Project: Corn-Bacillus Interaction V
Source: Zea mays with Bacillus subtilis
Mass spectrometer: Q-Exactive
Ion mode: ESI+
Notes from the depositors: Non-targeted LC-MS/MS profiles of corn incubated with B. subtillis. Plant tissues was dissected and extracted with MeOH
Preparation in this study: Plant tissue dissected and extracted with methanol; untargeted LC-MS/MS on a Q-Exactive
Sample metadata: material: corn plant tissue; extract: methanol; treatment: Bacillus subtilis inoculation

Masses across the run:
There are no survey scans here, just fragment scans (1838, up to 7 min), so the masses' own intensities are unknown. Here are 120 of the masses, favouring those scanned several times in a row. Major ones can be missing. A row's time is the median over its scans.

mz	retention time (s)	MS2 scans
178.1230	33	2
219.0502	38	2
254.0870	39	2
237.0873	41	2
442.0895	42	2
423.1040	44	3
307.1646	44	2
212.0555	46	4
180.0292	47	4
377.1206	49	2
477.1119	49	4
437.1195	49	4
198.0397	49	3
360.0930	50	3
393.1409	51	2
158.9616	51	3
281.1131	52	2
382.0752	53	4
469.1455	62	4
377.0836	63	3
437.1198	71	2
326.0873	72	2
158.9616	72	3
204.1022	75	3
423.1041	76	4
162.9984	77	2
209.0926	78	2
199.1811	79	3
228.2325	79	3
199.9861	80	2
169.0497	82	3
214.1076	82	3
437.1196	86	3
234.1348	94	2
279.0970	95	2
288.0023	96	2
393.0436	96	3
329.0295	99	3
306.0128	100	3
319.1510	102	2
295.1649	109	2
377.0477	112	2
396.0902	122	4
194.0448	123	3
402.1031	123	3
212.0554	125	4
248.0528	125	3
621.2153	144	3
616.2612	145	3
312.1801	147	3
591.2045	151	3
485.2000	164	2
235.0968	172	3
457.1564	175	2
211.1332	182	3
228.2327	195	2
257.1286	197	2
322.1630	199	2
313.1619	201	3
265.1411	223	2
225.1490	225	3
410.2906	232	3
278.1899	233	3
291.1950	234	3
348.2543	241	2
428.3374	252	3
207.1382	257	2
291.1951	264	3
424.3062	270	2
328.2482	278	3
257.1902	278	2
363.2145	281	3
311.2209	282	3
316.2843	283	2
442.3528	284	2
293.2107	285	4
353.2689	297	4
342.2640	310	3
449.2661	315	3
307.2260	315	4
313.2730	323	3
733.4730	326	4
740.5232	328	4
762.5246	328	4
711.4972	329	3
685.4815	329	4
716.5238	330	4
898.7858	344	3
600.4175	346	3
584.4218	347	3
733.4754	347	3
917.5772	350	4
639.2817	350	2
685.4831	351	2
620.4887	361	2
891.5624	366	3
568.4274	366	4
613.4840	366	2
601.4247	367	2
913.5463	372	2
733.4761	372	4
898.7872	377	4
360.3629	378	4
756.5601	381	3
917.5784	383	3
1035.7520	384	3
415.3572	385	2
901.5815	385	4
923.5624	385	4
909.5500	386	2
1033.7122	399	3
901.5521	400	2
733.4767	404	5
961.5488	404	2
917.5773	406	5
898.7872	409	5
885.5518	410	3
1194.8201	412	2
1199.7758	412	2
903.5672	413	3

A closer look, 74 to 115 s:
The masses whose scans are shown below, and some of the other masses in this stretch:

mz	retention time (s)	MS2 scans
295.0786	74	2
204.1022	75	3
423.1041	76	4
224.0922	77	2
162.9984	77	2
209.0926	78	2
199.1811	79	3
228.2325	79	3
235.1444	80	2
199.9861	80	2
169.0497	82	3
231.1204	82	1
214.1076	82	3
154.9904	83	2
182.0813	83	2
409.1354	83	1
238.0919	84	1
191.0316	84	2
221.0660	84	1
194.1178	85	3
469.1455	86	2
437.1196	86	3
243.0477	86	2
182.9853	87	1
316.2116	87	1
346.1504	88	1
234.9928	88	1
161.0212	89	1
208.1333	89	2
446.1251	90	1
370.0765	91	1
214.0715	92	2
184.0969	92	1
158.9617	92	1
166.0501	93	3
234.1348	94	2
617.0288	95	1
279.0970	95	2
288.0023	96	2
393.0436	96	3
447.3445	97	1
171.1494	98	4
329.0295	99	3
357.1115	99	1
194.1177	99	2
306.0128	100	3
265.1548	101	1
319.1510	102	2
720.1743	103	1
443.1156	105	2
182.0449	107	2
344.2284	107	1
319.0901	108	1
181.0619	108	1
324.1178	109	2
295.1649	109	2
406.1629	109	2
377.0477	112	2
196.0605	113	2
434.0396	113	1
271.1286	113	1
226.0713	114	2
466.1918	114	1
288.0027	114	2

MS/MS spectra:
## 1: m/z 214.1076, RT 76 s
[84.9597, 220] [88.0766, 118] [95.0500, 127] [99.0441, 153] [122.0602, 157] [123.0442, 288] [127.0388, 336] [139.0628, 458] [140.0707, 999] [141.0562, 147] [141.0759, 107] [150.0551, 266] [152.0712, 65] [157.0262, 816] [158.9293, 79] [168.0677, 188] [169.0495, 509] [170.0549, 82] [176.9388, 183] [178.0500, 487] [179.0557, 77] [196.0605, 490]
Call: Ion formula C10H16NO4+; adduct and structure open.
Annotated peaks: 88.0766 C4H10NO+ (loss of C6H6O3); 95.0500 C6H7O+ (loss of C4H9NO3); 99.0441 C5H7O2+ (loss of C5H9NO2); 122.0602 C7H8NO+ (loss of C3H8O3); 123.0442 C7H7O2+ (loss of C3H9NO2); 127.0388 C6H7O3+ (loss of C4H9NO); 139.0628 C7H9NO2+•; 140.0707 C7H10NO2+ (loss of C3H6O2); 150.0551 C8H8NO2+; 152.0712 C8H10NO2+ (loss of C2H6O2); 169.0495 C8H9O4+ (loss of C2H7N)

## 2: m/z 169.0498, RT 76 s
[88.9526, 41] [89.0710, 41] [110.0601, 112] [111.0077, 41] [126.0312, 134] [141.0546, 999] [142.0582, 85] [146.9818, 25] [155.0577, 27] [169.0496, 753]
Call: Likely formula C8H8O4 ([M+H]+, ion C8H9O4+).
Annotated peaks: 111.0077 C5H3O3+ (loss of C3H6O); 126.0312 C6H6O3+•; 141.0546 C7H9O3+ (loss of CO); 169.0496 precursor

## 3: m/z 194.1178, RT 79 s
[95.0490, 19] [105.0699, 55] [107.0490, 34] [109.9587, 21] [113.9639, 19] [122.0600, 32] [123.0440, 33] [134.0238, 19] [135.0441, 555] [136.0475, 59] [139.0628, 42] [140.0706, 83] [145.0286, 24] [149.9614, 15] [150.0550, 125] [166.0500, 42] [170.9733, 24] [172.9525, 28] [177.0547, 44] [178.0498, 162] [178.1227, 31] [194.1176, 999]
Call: Ion formula C11H16NO2+; adduct and structure open.
Annotated peaks: 105.0699 C8H9+ (loss of C3H7NO2); 107.0490 C7H7O+ (loss of C4H9NO); 122.0600 C7H8NO+ (loss of C4H8O); 123.0440 C7H7O2+ (loss of C4H9N); 135.0441 C8H7O2+ (loss of C3H9N); 140.0706 C7H10NO2+ (loss of C4H6); 150.0550 C8H8NO2+ (loss of C3H8); 194.1176 precursor

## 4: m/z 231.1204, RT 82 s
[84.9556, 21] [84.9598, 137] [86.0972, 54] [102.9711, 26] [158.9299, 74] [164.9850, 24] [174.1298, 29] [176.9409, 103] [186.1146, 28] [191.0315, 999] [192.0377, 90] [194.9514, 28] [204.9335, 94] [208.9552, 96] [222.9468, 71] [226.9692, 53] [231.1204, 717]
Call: Ion formula C9H20NaO5+; adduct and structure open. This ion alone may not settle the call. Much of the strong signal is not assigned to this ion.

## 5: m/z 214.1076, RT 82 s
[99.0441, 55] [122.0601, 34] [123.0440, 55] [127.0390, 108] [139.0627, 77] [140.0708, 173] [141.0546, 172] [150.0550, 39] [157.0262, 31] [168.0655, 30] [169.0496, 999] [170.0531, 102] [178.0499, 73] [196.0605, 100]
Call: Ion formula C10H16NO4+; adduct and structure open.
Ranked candidates for C10H12O4 [M+NH4]+: Maltyl isobutyrate, Cc1occc(=O)c1OC(=O)C(C)C 22%; not listed 78%
Annotated peaks: 99.0441 C5H7O2+ (loss of C5H9NO2); 123.0440 C7H7O2+ (loss of C3H9NO2); 127.0390 C6H7O3+ (loss of C4H9NO); 141.0546 C7H9O3+ (loss of C3H7NO); 169.0496 C8H9O4+ (loss of C2H7N)

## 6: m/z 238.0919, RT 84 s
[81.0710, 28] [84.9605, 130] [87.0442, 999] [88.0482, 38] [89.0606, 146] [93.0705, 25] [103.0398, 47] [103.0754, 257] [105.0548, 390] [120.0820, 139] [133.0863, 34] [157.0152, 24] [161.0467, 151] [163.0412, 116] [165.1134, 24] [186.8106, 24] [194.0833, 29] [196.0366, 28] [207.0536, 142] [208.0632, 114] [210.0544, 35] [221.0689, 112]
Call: Likely formula C8H12O7 ([M+NH4]+, ion C8H16NO7+).
Annotated peaks: 87.0442 C4H7O2+ (loss of C4H9NO5); 89.0606 C4H9O2+ (loss of C4H7NO5); 103.0398 C4H7O3+ (loss of C4H9NO4); 103.0754 C5H11O2+ (loss of C3H5NO5); 105.0548 C4H9O3+ (loss of C4H7NO4)

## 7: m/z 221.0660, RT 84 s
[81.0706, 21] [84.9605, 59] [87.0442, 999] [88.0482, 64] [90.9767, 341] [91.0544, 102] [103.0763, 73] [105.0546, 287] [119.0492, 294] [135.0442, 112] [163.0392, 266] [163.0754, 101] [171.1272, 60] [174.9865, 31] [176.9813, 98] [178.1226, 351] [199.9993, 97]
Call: Elutes with scan 6, and the two masses fit one molecule, C8H12O7, as [M+NH4]+ there and [M+H]+ here. The ion is then C8H13O7+.

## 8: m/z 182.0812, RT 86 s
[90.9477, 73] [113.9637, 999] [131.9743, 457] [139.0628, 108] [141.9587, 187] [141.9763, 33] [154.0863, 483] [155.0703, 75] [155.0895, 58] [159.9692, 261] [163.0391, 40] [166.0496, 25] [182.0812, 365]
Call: Tentative composition C9H12NO3+. Much of the strong signal is not assigned to this ion.

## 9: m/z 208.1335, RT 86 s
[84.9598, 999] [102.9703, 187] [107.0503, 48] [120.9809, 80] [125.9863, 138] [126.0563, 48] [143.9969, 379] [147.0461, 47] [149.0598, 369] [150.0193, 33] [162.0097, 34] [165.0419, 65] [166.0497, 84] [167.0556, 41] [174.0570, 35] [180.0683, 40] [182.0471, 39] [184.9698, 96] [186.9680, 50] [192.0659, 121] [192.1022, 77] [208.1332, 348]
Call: Tentative composition C12H18NO2+. Much of the strong signal is not assigned to this ion.

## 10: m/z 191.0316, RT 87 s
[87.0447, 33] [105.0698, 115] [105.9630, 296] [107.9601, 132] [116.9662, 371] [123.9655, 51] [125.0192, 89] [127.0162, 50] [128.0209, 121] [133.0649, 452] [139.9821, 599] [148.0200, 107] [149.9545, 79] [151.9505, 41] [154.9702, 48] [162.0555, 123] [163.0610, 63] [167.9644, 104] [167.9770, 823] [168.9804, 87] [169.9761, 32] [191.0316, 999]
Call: Elutes with scan 2, and the two masses fit one molecule, C8H8O4, as [M+H]+ there and [M+Na]+ here. The ion is then C8H8NaO4+.

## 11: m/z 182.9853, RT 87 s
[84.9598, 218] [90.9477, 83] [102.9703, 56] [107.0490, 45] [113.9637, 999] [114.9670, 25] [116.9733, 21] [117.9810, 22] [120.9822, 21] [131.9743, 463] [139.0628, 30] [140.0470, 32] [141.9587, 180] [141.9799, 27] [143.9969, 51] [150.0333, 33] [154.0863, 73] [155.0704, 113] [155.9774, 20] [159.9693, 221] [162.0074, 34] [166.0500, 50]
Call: Reads as inorganic or metal-containing ion.

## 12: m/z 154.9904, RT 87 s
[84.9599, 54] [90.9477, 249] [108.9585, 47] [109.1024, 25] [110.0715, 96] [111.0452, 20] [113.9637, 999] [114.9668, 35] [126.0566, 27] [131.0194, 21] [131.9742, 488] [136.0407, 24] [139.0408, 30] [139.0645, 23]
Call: Reads as inorganic or metal-containing ion.

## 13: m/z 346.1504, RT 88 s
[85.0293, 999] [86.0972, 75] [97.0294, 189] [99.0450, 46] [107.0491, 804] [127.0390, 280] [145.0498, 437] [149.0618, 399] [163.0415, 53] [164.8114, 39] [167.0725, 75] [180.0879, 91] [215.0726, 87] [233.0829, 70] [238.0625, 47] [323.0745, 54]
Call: Likely formula C15H20O8 ([M+NH4]+, ion C15H24NO8+). This scan alone may not settle the call.
Ranked candidates for C15H20O8 [M+NH4]+: O=C(O)CCc1ccc(OC2OC(CO)C(O)C(O)C2O)cc1 48%; COC(=O)Cc1ccc(OC2OC(CO)C(O)C(O)C2O)cc1 10%; not listed 42%
Annotated peaks: 85.0293 C4H5O2+; 97.0294 C5H5O2+; 99.0450 C5H7O2+; 107.0491 C7H7O+; 127.0390 C6H7O3+; 145.0498 C6H9O4+

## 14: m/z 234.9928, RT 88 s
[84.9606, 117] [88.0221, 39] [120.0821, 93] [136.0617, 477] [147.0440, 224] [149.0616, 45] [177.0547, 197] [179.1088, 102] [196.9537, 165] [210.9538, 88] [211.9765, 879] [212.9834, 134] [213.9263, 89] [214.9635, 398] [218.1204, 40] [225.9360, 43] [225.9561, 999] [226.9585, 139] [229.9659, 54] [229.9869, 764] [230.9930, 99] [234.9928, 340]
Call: Reads as inorganic or metal-containing ion.

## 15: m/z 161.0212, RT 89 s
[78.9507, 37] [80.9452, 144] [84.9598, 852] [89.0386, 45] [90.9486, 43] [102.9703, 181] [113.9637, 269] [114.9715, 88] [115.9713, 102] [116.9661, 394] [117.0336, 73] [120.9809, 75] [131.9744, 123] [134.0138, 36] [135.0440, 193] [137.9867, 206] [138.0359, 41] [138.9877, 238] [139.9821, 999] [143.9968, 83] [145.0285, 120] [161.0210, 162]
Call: Reads as inorganic or metal-containing ion.

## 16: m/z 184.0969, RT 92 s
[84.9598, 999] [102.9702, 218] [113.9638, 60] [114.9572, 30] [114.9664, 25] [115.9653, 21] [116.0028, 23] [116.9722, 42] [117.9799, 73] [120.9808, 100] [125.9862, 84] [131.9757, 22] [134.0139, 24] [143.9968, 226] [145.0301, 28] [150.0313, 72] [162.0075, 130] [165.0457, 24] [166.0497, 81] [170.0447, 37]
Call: Tentative composition C9H14NO3+. This spectrum alone may not be enough to confirm it. Much of the strong signal is not assigned to this ion.

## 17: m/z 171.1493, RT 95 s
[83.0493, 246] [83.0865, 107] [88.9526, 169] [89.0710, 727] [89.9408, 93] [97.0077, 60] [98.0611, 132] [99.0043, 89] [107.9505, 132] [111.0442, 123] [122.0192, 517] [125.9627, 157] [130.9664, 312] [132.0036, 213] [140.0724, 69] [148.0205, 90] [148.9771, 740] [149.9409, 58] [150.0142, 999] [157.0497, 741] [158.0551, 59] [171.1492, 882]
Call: Tentative composition C9H19N2O+. This spectrum alone may not be enough to confirm it. Much of the strong signal is not assigned to this ion.

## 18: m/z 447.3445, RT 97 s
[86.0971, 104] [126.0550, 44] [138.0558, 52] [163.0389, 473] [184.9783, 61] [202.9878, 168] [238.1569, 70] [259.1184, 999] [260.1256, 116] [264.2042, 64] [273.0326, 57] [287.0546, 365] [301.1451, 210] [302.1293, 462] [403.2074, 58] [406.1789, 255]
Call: Small ions: 138.0558 C7H8NO2+, 86.0971 C5H12N+.

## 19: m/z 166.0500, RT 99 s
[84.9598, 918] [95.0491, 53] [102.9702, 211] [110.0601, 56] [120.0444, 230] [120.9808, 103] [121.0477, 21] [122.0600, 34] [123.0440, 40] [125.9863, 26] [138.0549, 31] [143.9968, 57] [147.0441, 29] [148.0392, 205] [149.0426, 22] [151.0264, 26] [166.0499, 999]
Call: Tentative composition C8H8NO3+. May be an in-source fragment.

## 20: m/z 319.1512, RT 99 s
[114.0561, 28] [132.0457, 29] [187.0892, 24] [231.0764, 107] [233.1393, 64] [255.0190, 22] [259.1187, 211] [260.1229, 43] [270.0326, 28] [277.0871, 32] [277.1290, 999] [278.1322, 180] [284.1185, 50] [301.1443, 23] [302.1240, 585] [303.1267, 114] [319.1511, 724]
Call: Tentative composition C14H19N6O3+.
Annotated peaks: 231.0764 C12H11N2O3+ (loss of C2H8N4); 233.1393 C12H17N4O+ (loss of C2H2N2O2); 259.1187 C13H15N4O2+ (loss of CH4N2O); 277.1290 C13H17N4O3+ (loss of CH2N2); 302.1240 C14H16N5O3+ (loss of NH3); 319.1511 precursor

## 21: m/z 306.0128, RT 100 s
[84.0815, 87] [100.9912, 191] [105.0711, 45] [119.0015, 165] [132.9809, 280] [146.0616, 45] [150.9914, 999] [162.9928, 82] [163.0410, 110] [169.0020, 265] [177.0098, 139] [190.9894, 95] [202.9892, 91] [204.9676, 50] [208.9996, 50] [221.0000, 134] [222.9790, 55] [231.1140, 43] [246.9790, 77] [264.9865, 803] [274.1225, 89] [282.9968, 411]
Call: Reads as iron adduct ion (FeC6H15N2O7Na+).

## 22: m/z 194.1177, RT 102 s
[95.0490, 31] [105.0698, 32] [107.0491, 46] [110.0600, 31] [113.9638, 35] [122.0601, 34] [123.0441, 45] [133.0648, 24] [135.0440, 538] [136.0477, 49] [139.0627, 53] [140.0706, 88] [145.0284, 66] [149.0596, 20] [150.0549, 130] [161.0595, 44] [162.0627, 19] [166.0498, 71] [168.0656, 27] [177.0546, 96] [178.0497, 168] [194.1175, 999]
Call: Likely formula C11H15NO2 ([M+H]+, ion C11H16NO2+).
Annotated peaks: 95.0490 C6H7O+ (loss of C5H9NO); 105.0698 C8H9+ (loss of C3H7NO2); 107.0491 C7H7O+ (loss of C4H9NO); 110.0600 C6H8NO+ (loss of C5H8O); 122.0601 C7H8NO+ (loss of C4H8O); 123.0441 C7H7O2+ (loss of C4H9N); 133.0648 C9H9O+ (loss of C2H7NO); 135.0440 C8H7O2+ (loss of C3H9N); 140.0706 C7H10NO2+ (loss of C4H6); 150.0549 C8H8NO2+ (loss of C3H8); 194.1175 precursor

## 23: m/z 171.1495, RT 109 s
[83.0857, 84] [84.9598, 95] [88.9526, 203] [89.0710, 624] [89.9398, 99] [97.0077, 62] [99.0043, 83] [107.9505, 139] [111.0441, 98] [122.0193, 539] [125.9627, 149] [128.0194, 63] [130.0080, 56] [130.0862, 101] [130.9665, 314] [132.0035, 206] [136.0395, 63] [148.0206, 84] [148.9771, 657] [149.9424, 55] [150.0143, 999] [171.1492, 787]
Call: Tentative composition C9H19N2O+. This spectrum alone may not be enough to confirm it. Much of the strong signal is not assigned to this ion.

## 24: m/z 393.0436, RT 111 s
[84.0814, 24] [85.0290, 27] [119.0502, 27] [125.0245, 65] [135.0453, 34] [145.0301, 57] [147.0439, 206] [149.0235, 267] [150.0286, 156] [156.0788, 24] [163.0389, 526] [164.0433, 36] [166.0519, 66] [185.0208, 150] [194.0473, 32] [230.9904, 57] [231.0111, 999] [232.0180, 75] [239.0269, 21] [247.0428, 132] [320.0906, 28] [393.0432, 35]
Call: Tentatively 2-O-Caffeoylhydroxycitric acid, O=C(O)CC(O)(C(=O)O)C(OC(=O)C=Cc1ccc(O)c(O)c1)C(=O)O (C15H14O11, [M+Na]+).
Ranked candidates for C15H14O11 [M+Na]+: 2-O-Caffeoylhydroxycitric acid, O=C(O)CC(O)(C(=O)O)C(OC(=O)C=Cc1ccc(O)c(O)c1)C(=O)O 57%; not listed 43%
Annotated peaks: 147.0439 C9H7O2+; 149.0235 C8H5O3+; 163.0389 C9H7O3+; 185.0208 C9H6NaO3+; 231.0111 C6H8NaO8+ (loss of C9H6O3); 393.0432 precursor

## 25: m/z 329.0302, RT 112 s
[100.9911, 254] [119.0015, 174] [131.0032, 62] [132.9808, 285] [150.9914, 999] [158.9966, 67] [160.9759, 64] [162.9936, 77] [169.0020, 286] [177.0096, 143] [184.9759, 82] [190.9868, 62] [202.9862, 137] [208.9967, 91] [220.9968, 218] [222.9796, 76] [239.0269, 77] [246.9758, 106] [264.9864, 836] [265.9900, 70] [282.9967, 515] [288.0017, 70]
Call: Reads as calcium adduct ion (CaC10H13N2O8+).

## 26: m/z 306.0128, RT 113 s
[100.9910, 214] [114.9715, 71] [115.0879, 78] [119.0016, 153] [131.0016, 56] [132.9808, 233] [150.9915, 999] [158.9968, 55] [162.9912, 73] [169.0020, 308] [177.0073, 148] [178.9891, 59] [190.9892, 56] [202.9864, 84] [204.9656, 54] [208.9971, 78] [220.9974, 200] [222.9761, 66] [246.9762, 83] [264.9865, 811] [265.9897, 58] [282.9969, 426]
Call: Reads as iron adduct ion (FeC6H15N2O7Na+).

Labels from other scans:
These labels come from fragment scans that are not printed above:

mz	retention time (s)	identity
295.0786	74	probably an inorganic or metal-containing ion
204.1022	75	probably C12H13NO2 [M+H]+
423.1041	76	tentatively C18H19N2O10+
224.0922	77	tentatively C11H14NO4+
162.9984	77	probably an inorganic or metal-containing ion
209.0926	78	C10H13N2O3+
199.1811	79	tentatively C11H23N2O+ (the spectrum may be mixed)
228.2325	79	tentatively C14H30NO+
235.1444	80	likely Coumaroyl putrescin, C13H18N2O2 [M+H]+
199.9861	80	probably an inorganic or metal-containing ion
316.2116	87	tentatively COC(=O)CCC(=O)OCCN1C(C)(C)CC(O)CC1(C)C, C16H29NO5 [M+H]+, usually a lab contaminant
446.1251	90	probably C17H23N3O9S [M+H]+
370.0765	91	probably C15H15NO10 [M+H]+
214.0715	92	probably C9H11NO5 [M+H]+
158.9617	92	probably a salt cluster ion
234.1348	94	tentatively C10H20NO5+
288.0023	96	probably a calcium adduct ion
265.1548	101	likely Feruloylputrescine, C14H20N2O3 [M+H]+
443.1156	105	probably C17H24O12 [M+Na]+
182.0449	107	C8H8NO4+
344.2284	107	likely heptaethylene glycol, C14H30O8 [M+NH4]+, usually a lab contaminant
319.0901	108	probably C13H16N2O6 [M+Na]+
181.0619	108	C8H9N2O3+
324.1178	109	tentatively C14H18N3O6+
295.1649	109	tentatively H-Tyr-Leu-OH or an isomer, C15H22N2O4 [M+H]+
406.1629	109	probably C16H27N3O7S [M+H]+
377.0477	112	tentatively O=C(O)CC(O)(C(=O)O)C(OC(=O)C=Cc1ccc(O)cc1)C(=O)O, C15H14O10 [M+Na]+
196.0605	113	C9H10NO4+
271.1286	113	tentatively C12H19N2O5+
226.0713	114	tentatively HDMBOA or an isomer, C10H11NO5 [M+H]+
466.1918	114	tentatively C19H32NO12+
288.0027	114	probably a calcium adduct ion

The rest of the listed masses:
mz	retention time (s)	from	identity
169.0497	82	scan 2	probably C8H8O4 [M+H]+
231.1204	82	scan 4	probably C9H20NaO5+ (the spectrum may be mixed)
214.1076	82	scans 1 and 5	C10H16NO4+
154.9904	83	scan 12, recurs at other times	probably an inorganic or metal-containing ion (perhaps background, or a peak's tail)
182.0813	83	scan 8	tentatively C9H12NO3+ (the spectrum may be mixed)
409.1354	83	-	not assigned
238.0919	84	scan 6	probably C8H12O7 [M+NH4]+
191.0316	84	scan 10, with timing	probably [M+Na]+ of the molecule that gives 169.0497 (C8H8O4)
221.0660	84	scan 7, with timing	probably [M+H]+ of the molecule that gives 238.0919 (C8H12O7)
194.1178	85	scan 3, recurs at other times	C11H16NO2+ (perhaps background, or a peak's tail)
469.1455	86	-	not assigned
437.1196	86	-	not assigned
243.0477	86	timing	probably [M+Na]+ of the molecule that gives 238.0919 (C8H12O7)
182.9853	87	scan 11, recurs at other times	probably an inorganic or metal-containing ion (perhaps background, or a peak's tail)
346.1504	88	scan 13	probably C15H20O8 [M+NH4]+
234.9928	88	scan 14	probably an inorganic or metal-containing ion
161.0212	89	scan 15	probably an inorganic or metal-containing ion
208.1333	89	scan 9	tentatively C12H18NO2+ (the spectrum may be mixed)
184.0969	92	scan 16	tentatively C9H14NO3+ (the spectrum may be mixed)
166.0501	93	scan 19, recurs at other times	tentatively C8H8NO3+ (perhaps background, or a peak's tail)
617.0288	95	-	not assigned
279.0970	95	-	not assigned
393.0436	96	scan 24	tentatively 2-O-Caffeoylhydroxycitric acid, C15H14O11 [M+Na]+
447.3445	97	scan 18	not assigned
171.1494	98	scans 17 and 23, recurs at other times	tentatively C9H19N2O+ (the spectrum may be mixed) (perhaps background, or a peak's tail)
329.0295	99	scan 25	probably a calcium adduct ion
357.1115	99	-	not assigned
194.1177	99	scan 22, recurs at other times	probably C11H15NO2 [M+H]+ (perhaps background, or a peak's tail)
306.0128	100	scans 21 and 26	probably an iron adduct ion
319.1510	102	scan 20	tentatively C14H19N6O3+
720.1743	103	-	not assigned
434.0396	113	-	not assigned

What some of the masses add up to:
- At 82 s, 2 masses probably come from one molecule, C8H8O4: 169.0497 [M+H]+ and 191.0316 [M+Na]+.
- At 84 s, 3 masses probably come from one molecule, C8H12O7: 238.0919 [M+NH4]+, 221.0660 [M+H]+ and 243.0477 [M+Na]+.